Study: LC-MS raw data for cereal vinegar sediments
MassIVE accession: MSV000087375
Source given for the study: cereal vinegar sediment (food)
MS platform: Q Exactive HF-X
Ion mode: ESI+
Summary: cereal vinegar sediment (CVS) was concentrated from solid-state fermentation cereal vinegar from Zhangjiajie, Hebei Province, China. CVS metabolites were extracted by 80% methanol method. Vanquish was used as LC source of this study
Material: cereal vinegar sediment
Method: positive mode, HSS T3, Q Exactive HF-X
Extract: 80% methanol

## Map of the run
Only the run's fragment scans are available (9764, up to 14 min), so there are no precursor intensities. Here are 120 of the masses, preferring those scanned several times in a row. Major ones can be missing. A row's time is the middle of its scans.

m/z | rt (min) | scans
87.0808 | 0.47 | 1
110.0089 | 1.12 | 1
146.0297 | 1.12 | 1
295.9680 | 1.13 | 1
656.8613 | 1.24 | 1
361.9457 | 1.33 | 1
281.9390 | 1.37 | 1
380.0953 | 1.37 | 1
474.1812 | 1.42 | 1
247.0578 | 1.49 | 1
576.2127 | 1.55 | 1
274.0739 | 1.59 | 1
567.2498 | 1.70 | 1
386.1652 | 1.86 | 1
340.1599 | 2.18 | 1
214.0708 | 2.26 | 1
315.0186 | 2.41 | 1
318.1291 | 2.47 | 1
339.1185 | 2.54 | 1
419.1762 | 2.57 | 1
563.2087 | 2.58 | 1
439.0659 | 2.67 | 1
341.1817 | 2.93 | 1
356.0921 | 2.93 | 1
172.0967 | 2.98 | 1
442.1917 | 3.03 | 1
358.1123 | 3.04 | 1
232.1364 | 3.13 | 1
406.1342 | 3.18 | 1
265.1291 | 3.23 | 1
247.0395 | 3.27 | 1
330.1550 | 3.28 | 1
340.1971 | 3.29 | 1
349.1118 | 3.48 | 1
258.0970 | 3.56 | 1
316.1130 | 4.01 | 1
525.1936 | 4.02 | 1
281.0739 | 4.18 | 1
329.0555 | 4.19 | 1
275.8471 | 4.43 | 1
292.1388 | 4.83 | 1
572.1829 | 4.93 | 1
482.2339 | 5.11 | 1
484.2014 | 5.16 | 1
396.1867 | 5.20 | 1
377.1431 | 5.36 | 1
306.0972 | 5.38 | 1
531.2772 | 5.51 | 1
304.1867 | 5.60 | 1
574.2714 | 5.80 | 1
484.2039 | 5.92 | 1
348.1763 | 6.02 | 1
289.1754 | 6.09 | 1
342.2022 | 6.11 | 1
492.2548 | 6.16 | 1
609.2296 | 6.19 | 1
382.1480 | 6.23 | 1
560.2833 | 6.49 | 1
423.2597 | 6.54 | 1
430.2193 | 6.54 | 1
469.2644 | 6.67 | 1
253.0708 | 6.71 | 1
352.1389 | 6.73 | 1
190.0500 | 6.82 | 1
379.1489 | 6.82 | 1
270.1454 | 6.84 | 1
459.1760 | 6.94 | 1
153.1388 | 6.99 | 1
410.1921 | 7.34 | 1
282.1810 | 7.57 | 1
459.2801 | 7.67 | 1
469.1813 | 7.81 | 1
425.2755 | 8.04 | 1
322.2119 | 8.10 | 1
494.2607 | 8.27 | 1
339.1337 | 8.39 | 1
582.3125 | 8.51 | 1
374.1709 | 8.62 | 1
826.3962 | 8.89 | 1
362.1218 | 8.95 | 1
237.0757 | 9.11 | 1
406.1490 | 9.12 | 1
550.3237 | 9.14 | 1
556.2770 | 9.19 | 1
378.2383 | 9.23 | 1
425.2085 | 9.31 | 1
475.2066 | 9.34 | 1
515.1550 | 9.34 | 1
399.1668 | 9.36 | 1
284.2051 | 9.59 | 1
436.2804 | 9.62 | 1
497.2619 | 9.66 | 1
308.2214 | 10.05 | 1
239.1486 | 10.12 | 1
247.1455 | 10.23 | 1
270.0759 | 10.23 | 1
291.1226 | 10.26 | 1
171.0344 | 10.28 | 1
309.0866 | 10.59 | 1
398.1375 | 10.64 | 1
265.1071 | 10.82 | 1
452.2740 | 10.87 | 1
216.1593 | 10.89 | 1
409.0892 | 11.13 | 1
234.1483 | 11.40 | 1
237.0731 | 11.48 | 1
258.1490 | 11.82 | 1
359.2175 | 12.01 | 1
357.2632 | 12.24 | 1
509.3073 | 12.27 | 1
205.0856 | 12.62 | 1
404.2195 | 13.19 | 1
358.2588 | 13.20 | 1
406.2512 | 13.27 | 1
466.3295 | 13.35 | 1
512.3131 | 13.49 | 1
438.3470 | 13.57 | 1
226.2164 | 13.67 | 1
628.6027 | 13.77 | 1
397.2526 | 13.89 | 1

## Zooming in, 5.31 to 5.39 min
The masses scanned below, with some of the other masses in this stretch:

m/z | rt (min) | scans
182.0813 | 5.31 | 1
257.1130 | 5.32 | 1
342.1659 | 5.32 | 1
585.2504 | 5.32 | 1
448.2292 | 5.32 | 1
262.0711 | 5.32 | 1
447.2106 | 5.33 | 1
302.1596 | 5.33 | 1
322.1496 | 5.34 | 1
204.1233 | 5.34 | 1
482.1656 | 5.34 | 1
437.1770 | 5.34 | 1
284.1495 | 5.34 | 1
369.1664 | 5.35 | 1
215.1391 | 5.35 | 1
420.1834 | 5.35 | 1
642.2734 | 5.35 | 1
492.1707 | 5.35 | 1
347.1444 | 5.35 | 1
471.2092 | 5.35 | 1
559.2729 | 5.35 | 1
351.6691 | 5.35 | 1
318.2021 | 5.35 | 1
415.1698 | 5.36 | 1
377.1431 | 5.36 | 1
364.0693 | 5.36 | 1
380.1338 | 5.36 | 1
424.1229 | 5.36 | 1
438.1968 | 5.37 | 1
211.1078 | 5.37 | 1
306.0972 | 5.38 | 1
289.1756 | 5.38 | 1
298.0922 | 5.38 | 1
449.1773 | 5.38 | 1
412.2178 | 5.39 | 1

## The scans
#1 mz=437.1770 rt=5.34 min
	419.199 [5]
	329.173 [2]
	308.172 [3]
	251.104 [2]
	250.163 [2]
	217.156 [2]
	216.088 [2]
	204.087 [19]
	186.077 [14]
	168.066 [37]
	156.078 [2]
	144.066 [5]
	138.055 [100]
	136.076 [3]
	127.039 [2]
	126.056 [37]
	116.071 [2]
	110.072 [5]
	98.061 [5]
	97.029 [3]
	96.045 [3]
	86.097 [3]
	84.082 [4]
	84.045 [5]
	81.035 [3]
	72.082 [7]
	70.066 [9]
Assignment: [M+H]+ of C17H28N2O11; a weak lead is (NAG)(anMUR)-None, CC(=O)NC1C(OC2C3COC(O3)C(N)C2OC(C)C(=O)O)OC(CO)C(O)C1O or something close to it. Likely class: Organooxygen compounds.
Chance of each structure for C17H28N2O11 [M+H]+:
(NAG)(anMUR)-None, CC(=O)NC1C(OC2C3COC(O3)C(N)C2OC(C)C(=O)O)OC(CO)C(O)C1O 20%
other 80%
Peak assignments:
70.066 C4H8N+
72.082 C4H10N+
84.045 C4H6NO+
98.061 C5H8NO+
126.056 C6H8NO2+
138.055 C7H8NO2+
144.066 C6H10NO3+
168.066 C8H10NO3+
186.077 C8H12NO4+
204.087 C8H14NO5+

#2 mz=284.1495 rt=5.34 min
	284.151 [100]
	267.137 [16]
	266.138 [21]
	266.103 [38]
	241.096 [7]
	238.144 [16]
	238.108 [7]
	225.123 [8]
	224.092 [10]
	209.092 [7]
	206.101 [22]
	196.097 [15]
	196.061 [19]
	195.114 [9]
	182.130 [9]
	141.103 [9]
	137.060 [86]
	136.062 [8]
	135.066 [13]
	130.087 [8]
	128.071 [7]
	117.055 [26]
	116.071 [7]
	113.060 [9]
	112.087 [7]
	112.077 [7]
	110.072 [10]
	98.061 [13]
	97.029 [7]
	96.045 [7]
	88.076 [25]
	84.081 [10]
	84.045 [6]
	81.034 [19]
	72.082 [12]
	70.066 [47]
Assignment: Tentative composition C14H22NO5+.
Peak assignments:
70.066 C4H8N+
72.082 C4H10N+
81.034 C5H5O+
84.045 C4H6NO+
84.081 C5H10N+
88.076 C4H10NO+ loss of C10H12O4
96.045 C5H6NO+ loss of C9H16O4
97.029 C5H5O2+ loss of C9H17NO3
98.061 C5H8NO+ loss of C9H14O4
112.077 C6H10NO+ loss of C8H12O4
113.060 C6H9O2+ loss of C8H13NO3
116.071 C5H10NO2+ loss of C9H12O3
117.055 C5H9O3+ loss of C9H13NO2
128.071 C6H10NO2+ loss of C8H12O3
130.087 C6H12NO2+ loss of C8H10O3
135.066 C5H11O4+ loss of C9H11NO
137.060 C8H9O2+ loss of C6H13NO3
196.061 C9H10NO4+ loss of C5H12O
196.097 C10H14NO3+ loss of C4H8O2
224.092 C11H14NO4+ loss of C3H8O
238.108 C12H16NO4+ loss of C2H6O
284.151 precursor

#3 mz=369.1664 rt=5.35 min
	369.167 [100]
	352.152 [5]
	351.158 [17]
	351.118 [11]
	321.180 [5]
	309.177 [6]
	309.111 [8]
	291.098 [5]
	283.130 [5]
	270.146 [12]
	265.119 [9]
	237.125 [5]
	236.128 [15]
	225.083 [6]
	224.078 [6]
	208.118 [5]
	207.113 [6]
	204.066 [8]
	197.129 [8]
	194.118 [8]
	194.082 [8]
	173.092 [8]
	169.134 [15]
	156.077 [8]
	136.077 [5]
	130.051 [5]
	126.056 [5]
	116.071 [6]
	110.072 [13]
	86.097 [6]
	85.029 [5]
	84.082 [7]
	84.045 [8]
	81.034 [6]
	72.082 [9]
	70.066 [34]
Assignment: Precursor loses H2O to 351.158. Formula candidates: C18H21N6O3+, score 0.54; C17H25N2O7+, score 0.11. Top candidate: [M+H]+ of C18H20N6O3. Under C18H21N6O3+: fragments: 351.158 C18H19N6O2+, 309.111 C15H13N6O2+, 237.125 C12H17N2O3+, 236.128 C13H18NO3+, 224.078 C8H10N5O3+, 204.066 C11H10NO3+, 197.129 C10H17N2O2+, 194.118 C11H16NO2+, 194.082 C10H12NO3+, 173.092 C7H13N2O3+, 156.077 C6H10N3O2+, 136.077 C8H10NO+, 130.051 C5H8NO3+, 126.056 C6H8NO2+, 116.071 C5H10NO2+, 110.072 C5H8N3+, 86.097 C5H12N+, 85.029 C4H5O2+, 84.082 C5H10N+, 84.045 C4H6NO+, 81.034 C5H5O+, 72.082 C4H10N+, 70.066 C4H8N+. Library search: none.

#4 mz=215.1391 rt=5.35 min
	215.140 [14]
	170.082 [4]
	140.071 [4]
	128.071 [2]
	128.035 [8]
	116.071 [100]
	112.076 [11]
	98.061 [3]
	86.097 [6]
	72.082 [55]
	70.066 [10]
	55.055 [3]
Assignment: [M+H]+ of Valylproline (C10H18N2O3); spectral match. OC(=O)C1CCCN1C(=O)C(N)C(C)C. Belongs to Carboxylic acids and derivatives.
Peak assignments:
55.055 C4H7+ loss of C6H12N2O3
70.066 C4H8N+ pyrrolinium (proline/pyrrolidine immonium)
72.082 C4H10N+ valine immonium
86.097 C5H12N+ loss of C5H7NO3
116.071 C5H10NO2+ loss of C5H9NO
170.082 C8H12NO3+ loss of C2H7N
215.140 precursor

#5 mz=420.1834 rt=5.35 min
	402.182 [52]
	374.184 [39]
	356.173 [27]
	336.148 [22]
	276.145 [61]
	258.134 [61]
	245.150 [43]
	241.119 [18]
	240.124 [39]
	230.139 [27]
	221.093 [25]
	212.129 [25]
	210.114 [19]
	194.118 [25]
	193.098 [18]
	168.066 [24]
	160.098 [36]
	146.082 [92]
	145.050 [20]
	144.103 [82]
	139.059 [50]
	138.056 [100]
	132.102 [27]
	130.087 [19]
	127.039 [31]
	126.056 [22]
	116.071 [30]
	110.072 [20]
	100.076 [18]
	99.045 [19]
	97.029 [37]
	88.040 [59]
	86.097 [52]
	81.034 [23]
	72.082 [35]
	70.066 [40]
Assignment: Fragments with one fitting formula: 168.066 C8H10NO3+, 160.098 C7H14NO3+, 146.082 C6H12NO3+, 144.103 C7H14NO2+, 138.056 C7H8NO2+, 132.102 C6H14NO2+, 130.087 C6H12NO2+, 127.039 C6H7O3+, 126.056 C6H8NO2+, 116.071 C5H10NO2+, 110.072 C5H8N3+, 100.076 C5H10NO+, 99.045 C5H7O2+, 97.029 C5H5O2+, 88.040 C3H6NO2+, 86.097 C5H12N+, 81.034 C5H5O+, 72.082 C4H10N+, 70.066 C4H8N+. No confident formula. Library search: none.

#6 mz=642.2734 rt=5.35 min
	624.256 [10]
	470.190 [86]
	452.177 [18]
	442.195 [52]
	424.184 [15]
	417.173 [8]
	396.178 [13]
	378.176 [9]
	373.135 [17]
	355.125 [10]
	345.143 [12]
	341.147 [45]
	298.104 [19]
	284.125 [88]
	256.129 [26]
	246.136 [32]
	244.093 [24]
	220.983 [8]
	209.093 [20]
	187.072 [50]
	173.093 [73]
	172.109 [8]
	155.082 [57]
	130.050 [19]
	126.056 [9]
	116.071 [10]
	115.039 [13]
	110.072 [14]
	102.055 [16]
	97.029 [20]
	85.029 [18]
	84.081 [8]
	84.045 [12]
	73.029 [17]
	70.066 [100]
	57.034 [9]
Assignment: Fragments with one fitting formula: 173.093 C7H13N2O3+, 172.109 C7H14N3O2+, 155.082 C7H11N2O2+, 130.050 C5H8NO3+, 126.056 C6H8NO2+, 116.071 C5H10NO2+, 115.039 C5H7O3+, 110.072 C5H8N3+, 102.055 C4H8NO2+, 97.029 C5H5O2+, 85.029 C4H5O2+, 84.081 C5H10N+, 84.045 C4H6NO+, 73.029 C3H5O2+, 70.066 C4H8N+. No confident formula. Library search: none.

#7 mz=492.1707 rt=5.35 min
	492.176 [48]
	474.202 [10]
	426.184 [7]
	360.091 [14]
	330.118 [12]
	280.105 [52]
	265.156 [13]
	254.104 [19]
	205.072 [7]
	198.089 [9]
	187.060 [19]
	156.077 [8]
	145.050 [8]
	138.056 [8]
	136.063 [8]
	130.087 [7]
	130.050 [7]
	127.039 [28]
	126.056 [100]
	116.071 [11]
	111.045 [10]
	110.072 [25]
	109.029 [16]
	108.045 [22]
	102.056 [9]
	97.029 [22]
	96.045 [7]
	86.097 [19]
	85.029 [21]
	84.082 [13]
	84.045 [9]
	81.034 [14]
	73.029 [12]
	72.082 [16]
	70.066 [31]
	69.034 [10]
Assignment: Fragments with one fitting formula: 156.077 C6H10N3O2+, 145.050 C6H9O4+, 138.056 C7H8NO2+, 136.063 C5H6N5+, 130.087 C6H12NO2+, 130.050 C5H8NO3+, 127.039 C6H7O3+, 126.056 C6H8NO2+, 116.071 C5H10NO2+, 111.045 C6H7O2+, 110.072 C5H8N3+, 109.029 C6H5O2+, 108.045 C6H6NO+, 102.056 C4H8NO2+, 97.029 C5H5O2+, 96.045 C5H6NO+, 86.097 C5H12N+, 85.029 C4H5O2+, 84.082 C5H10N+, 84.045 C4H6NO+, 81.034 C5H5O+, 73.029 C3H5O2+, 72.082 C4H10N+, 70.066 C4H8N+, 69.034 C4H5O+. No confident formula. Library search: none.

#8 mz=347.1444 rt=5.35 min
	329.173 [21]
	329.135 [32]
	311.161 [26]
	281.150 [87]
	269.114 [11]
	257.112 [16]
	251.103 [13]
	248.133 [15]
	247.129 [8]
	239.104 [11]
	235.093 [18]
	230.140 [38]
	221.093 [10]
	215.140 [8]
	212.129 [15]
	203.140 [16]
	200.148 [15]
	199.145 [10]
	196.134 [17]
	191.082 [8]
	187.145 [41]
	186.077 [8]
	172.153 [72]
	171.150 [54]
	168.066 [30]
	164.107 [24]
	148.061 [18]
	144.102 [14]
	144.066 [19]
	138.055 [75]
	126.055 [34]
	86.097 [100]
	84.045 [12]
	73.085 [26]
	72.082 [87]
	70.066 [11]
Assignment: Formula only (level 4): C14H22N2O8, [M+H]+.
Peak assignments:
70.066 C4H8N+
72.082 C4H10N+
84.045 C4H6NO+
86.097 C5H12N+
126.055 C6H8NO2+
138.055 C7H8NO2+
144.066 C6H10NO3+
144.102 C7H14NO2+
148.061 C5H10NO4+ loss of C9H13NO4
164.107 C10H14NO+ loss of C4H9NO7
168.066 C8H10NO3+ loss of C6H13NO5
171.150 C9H19N2O+ loss of C5H4O7
186.077 C8H12NO4+ loss of C6H11NO4
187.145 C9H19N2O2+ loss of C5H4O6
196.134 C11H18NO2+ loss of C3H5NO6
199.145 C10H19N2O2+ loss of C4H4O6
203.140 C9H19N2O3+ loss of C5H4O5
212.129 C11H18NO3+ loss of C3H5NO5
215.140 C10H19N2O3+ loss of C4H4O5
221.093 C11H13N2O3+
230.140 C11H20NO4+ loss of C3H3NO4
235.093 C8H15N2O6+ loss of C6H8O2
239.104 C11H15N2O4+ loss of C3H8O4
247.129 C10H19N2O5+ loss of C4H4O3
251.103 C12H15N2O4+
269.114 C12H17N2O5+ loss of C2H6O3
329.135 C14H21N2O7+ loss of H2O

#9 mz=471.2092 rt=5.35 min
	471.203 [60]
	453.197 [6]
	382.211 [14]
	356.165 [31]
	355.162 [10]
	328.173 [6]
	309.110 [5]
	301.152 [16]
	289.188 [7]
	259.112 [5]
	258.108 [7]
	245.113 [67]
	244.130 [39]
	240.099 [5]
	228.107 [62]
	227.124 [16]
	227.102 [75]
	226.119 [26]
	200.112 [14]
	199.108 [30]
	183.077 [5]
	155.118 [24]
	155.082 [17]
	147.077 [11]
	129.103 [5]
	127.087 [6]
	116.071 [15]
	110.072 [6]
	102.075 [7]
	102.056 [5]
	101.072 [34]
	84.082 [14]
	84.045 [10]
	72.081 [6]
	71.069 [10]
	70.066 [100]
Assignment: Fragments with one fitting formula: 155.118 C8H15N2O+, 155.082 C7H11N2O2+, 147.077 C5H11N2O3+, 129.103 C6H13N2O+, 127.087 C6H11N2O+, 116.071 C5H10NO2+, 110.072 C5H8N3+, 101.072 C4H9N2O+, 84.082 C5H10N+, 84.045 C4H6NO+, 72.081 C4H10N+, 70.066 C4H8N+. No confident formula. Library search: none.

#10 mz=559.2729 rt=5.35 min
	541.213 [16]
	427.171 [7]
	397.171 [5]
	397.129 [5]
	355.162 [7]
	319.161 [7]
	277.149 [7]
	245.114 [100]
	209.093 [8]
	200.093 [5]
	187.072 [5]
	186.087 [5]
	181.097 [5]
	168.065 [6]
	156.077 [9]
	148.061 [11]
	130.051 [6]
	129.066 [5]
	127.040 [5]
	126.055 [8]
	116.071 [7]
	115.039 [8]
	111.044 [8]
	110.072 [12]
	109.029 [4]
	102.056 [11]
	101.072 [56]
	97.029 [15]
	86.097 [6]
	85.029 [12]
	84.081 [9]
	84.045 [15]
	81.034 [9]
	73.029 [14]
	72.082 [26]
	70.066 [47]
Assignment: Tentative composition C23H39N6O10+. This spectrum alone may not be enough to confirm it.
Peak assignments:
70.066 C4H8N+
72.082 C4H10N+
73.029 C3H5O2+
81.034 C5H5O+
84.045 C4H6NO+
84.081 C5H10N+
85.029 C4H5O2+
86.097 C5H12N+
97.029 C5H5O2+
101.072 C4H9N2O+
102.056 C4H8NO2+
109.029 C6H5O2+
110.072 C5H8N3+
111.044 C6H7O2+
115.039 C5H7O3+
116.071 C5H10NO2+
126.055 C6H8NO2+
127.040 C6H7O3+
129.066 C5H9N2O2+
130.051 C5H8NO3+
148.061 C5H10NO4+
156.077 C6H10N3O2+
181.097 C9H13N2O2+
187.072 C7H11N2O4+
200.093 C9H14NO4+
209.093 C10H13N2O3+
245.114 C10H17N2O5+
319.161 C12H23N4O6+

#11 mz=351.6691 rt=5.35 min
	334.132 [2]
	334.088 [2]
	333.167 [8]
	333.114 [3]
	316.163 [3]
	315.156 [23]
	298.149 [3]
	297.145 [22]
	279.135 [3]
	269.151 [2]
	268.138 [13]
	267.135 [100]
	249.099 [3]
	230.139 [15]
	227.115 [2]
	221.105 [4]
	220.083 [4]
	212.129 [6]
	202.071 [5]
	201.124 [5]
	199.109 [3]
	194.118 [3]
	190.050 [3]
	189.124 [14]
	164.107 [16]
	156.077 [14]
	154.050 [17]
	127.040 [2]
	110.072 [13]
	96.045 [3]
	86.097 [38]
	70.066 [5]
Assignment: Fragments with one fitting formula: 110.072 C5H8N3+, 86.097 C5H12N+. No confident formula. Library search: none.

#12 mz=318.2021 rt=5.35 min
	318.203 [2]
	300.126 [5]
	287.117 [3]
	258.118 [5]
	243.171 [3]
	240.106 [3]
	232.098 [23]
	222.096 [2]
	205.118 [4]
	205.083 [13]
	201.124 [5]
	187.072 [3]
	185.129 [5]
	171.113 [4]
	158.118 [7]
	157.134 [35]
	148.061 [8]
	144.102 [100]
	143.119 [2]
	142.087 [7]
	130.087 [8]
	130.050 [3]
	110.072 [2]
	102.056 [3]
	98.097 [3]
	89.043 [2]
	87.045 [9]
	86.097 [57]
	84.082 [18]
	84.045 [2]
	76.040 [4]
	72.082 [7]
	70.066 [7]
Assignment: Ion C14H28N3O5+, likely [M+H]+ of C14H27N3O5; structure open.
Peak assignments:
70.066 C4H8N+
72.082 C4H10N+
76.040 C2H6NO2+
84.082 C5H10N+
86.097 C5H12N+
87.045 C4H7O2+
130.087 C6H12NO2+ loss of C8H16N2O3
142.087 C7H12NO2+ loss of C7H16N2O3
144.102 C7H14NO2+ loss of C7H14N2O3
148.061 C5H10NO4+ loss of C9H18N2O
157.134 C8H17N2O+ loss of C6H11NO4
158.118 C8H16NO2+ loss of C6H12N2O3
185.129 C9H17N2O2+ loss of C5H11NO3
201.124 C9H17N2O3+ loss of C5H11NO2
205.083 C7H13N2O5+ loss of C7H15N
318.203 precursor

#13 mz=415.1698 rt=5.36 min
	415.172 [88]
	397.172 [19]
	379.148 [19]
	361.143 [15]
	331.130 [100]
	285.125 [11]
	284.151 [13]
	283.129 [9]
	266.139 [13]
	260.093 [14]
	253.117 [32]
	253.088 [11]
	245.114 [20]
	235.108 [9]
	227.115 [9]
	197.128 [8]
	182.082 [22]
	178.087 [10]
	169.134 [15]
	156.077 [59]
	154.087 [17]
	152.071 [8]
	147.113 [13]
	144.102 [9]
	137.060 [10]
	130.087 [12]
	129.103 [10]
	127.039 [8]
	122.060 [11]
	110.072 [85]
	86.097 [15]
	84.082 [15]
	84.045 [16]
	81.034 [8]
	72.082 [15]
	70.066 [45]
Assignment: Precursor loses C6H10O5 to 253.117. Fragments with one fitting formula: 169.134 C9H17N2O+, 156.077 C6H10N3O2+, 154.087 C8H12NO2+, 147.113 C6H15N2O2+, 144.102 C7H14NO2+, 130.087 C6H12NO2+, 129.103 C6H13N2O+, 127.039 C6H7O3+, 122.060 C7H8NO+, 110.072 C5H8N3+, 86.097 C5H12N+, 84.082 C5H10N+, 84.045 C4H6NO+, 81.034 C5H5O+, 72.082 C4H10N+, 70.066 C4H8N+. No confident formula. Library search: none.

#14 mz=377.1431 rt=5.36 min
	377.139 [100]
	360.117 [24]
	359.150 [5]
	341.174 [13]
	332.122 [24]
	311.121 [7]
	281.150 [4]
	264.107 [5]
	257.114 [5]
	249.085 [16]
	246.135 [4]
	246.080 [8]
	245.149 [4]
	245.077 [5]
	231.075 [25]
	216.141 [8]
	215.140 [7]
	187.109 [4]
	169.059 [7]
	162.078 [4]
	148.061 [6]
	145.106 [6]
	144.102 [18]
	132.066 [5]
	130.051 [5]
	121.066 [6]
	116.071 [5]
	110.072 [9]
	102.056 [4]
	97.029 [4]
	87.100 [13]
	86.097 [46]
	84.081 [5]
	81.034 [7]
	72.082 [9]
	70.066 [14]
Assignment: Precursor loses CH3NO to 332.122. Fragments with one fitting formula: 148.061 C5H10NO4+, 144.102 C7H14NO2+, 132.066 C5H10NO3+, 130.051 C5H8NO3+, 121.066 C8H9O+, 116.071 C5H10NO2+, 110.072 C5H8N3+, 102.056 C4H8NO2+, 97.029 C5H5O2+, 86.097 C5H12N+, 84.081 C5H10N+, 81.034 C5H5O+, 72.082 C4H10N+, 70.066 C4H8N+. No confident formula. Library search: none.

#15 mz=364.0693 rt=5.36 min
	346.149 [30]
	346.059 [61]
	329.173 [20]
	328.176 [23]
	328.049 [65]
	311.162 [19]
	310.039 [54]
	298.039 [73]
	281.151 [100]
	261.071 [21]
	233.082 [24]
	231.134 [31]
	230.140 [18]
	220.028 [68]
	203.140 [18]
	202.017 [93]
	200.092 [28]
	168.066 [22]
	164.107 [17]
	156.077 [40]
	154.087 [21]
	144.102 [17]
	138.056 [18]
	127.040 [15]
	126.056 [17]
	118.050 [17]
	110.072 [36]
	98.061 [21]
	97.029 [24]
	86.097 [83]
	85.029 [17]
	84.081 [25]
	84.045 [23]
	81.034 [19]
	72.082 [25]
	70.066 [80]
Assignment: Precursor loses 2 H2O to 328.049, 3 H2O to 310.039, C6H10O5 to 202.017. Fragments with one fitting formula: 168.066 C8H10NO3+, 156.077 C6H10N3O2+, 154.087 C8H12NO2+, 144.102 C7H14NO2+, 138.056 C7H8NO2+, 127.040 C6H7O3+, 126.056 C6H8NO2+, 118.050 C4H8NO3+, 110.072 C5H8N3+, 98.061 C5H8NO+, 97.029 C5H5O2+, 86.097 C5H12N+, 85.029 C4H5O2+, 84.081 C5H10N+, 84.045 C4H6NO+, 81.034 C5H5O+, 72.082 C4H10N+, 70.066 C4H8N+. No confident formula. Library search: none.

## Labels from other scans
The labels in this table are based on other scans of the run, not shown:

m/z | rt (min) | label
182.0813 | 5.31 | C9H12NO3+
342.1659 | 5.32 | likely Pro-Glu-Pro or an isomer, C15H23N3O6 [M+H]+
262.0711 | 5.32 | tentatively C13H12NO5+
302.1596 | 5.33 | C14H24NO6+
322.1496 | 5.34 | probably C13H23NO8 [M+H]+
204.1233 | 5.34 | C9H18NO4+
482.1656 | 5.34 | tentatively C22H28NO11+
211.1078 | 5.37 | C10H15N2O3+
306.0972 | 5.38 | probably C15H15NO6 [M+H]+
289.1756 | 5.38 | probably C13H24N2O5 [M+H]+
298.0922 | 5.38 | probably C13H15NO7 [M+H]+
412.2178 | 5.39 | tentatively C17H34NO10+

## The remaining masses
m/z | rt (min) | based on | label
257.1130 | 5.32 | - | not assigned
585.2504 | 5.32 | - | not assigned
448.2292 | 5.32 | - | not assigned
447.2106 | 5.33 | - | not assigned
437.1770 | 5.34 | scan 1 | tentatively (NAG)(anMUR)-None or an isomer, C17H28N2O11 [M+H]+
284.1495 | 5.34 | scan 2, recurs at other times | tentatively C14H22NO5+ (perhaps background, or a peak's tail)
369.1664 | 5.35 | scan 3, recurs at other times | not assigned (perhaps background, or a peak's tail)
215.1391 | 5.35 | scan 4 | putatively Valylproline, C10H18N2O3 [M+H]+
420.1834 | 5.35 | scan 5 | not assigned
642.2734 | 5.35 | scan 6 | not assigned
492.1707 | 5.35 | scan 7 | not assigned
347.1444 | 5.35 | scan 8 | probably C14H22N2O8 [M+H]+
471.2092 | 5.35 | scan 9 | not assigned
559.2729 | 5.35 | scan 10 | tentatively C23H39N6O10+
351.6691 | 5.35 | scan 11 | not assigned
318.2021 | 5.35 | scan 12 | probably C14H27N3O5 [M+H]+
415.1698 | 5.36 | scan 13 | not assigned
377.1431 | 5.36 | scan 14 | not assigned
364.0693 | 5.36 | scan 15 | not assigned
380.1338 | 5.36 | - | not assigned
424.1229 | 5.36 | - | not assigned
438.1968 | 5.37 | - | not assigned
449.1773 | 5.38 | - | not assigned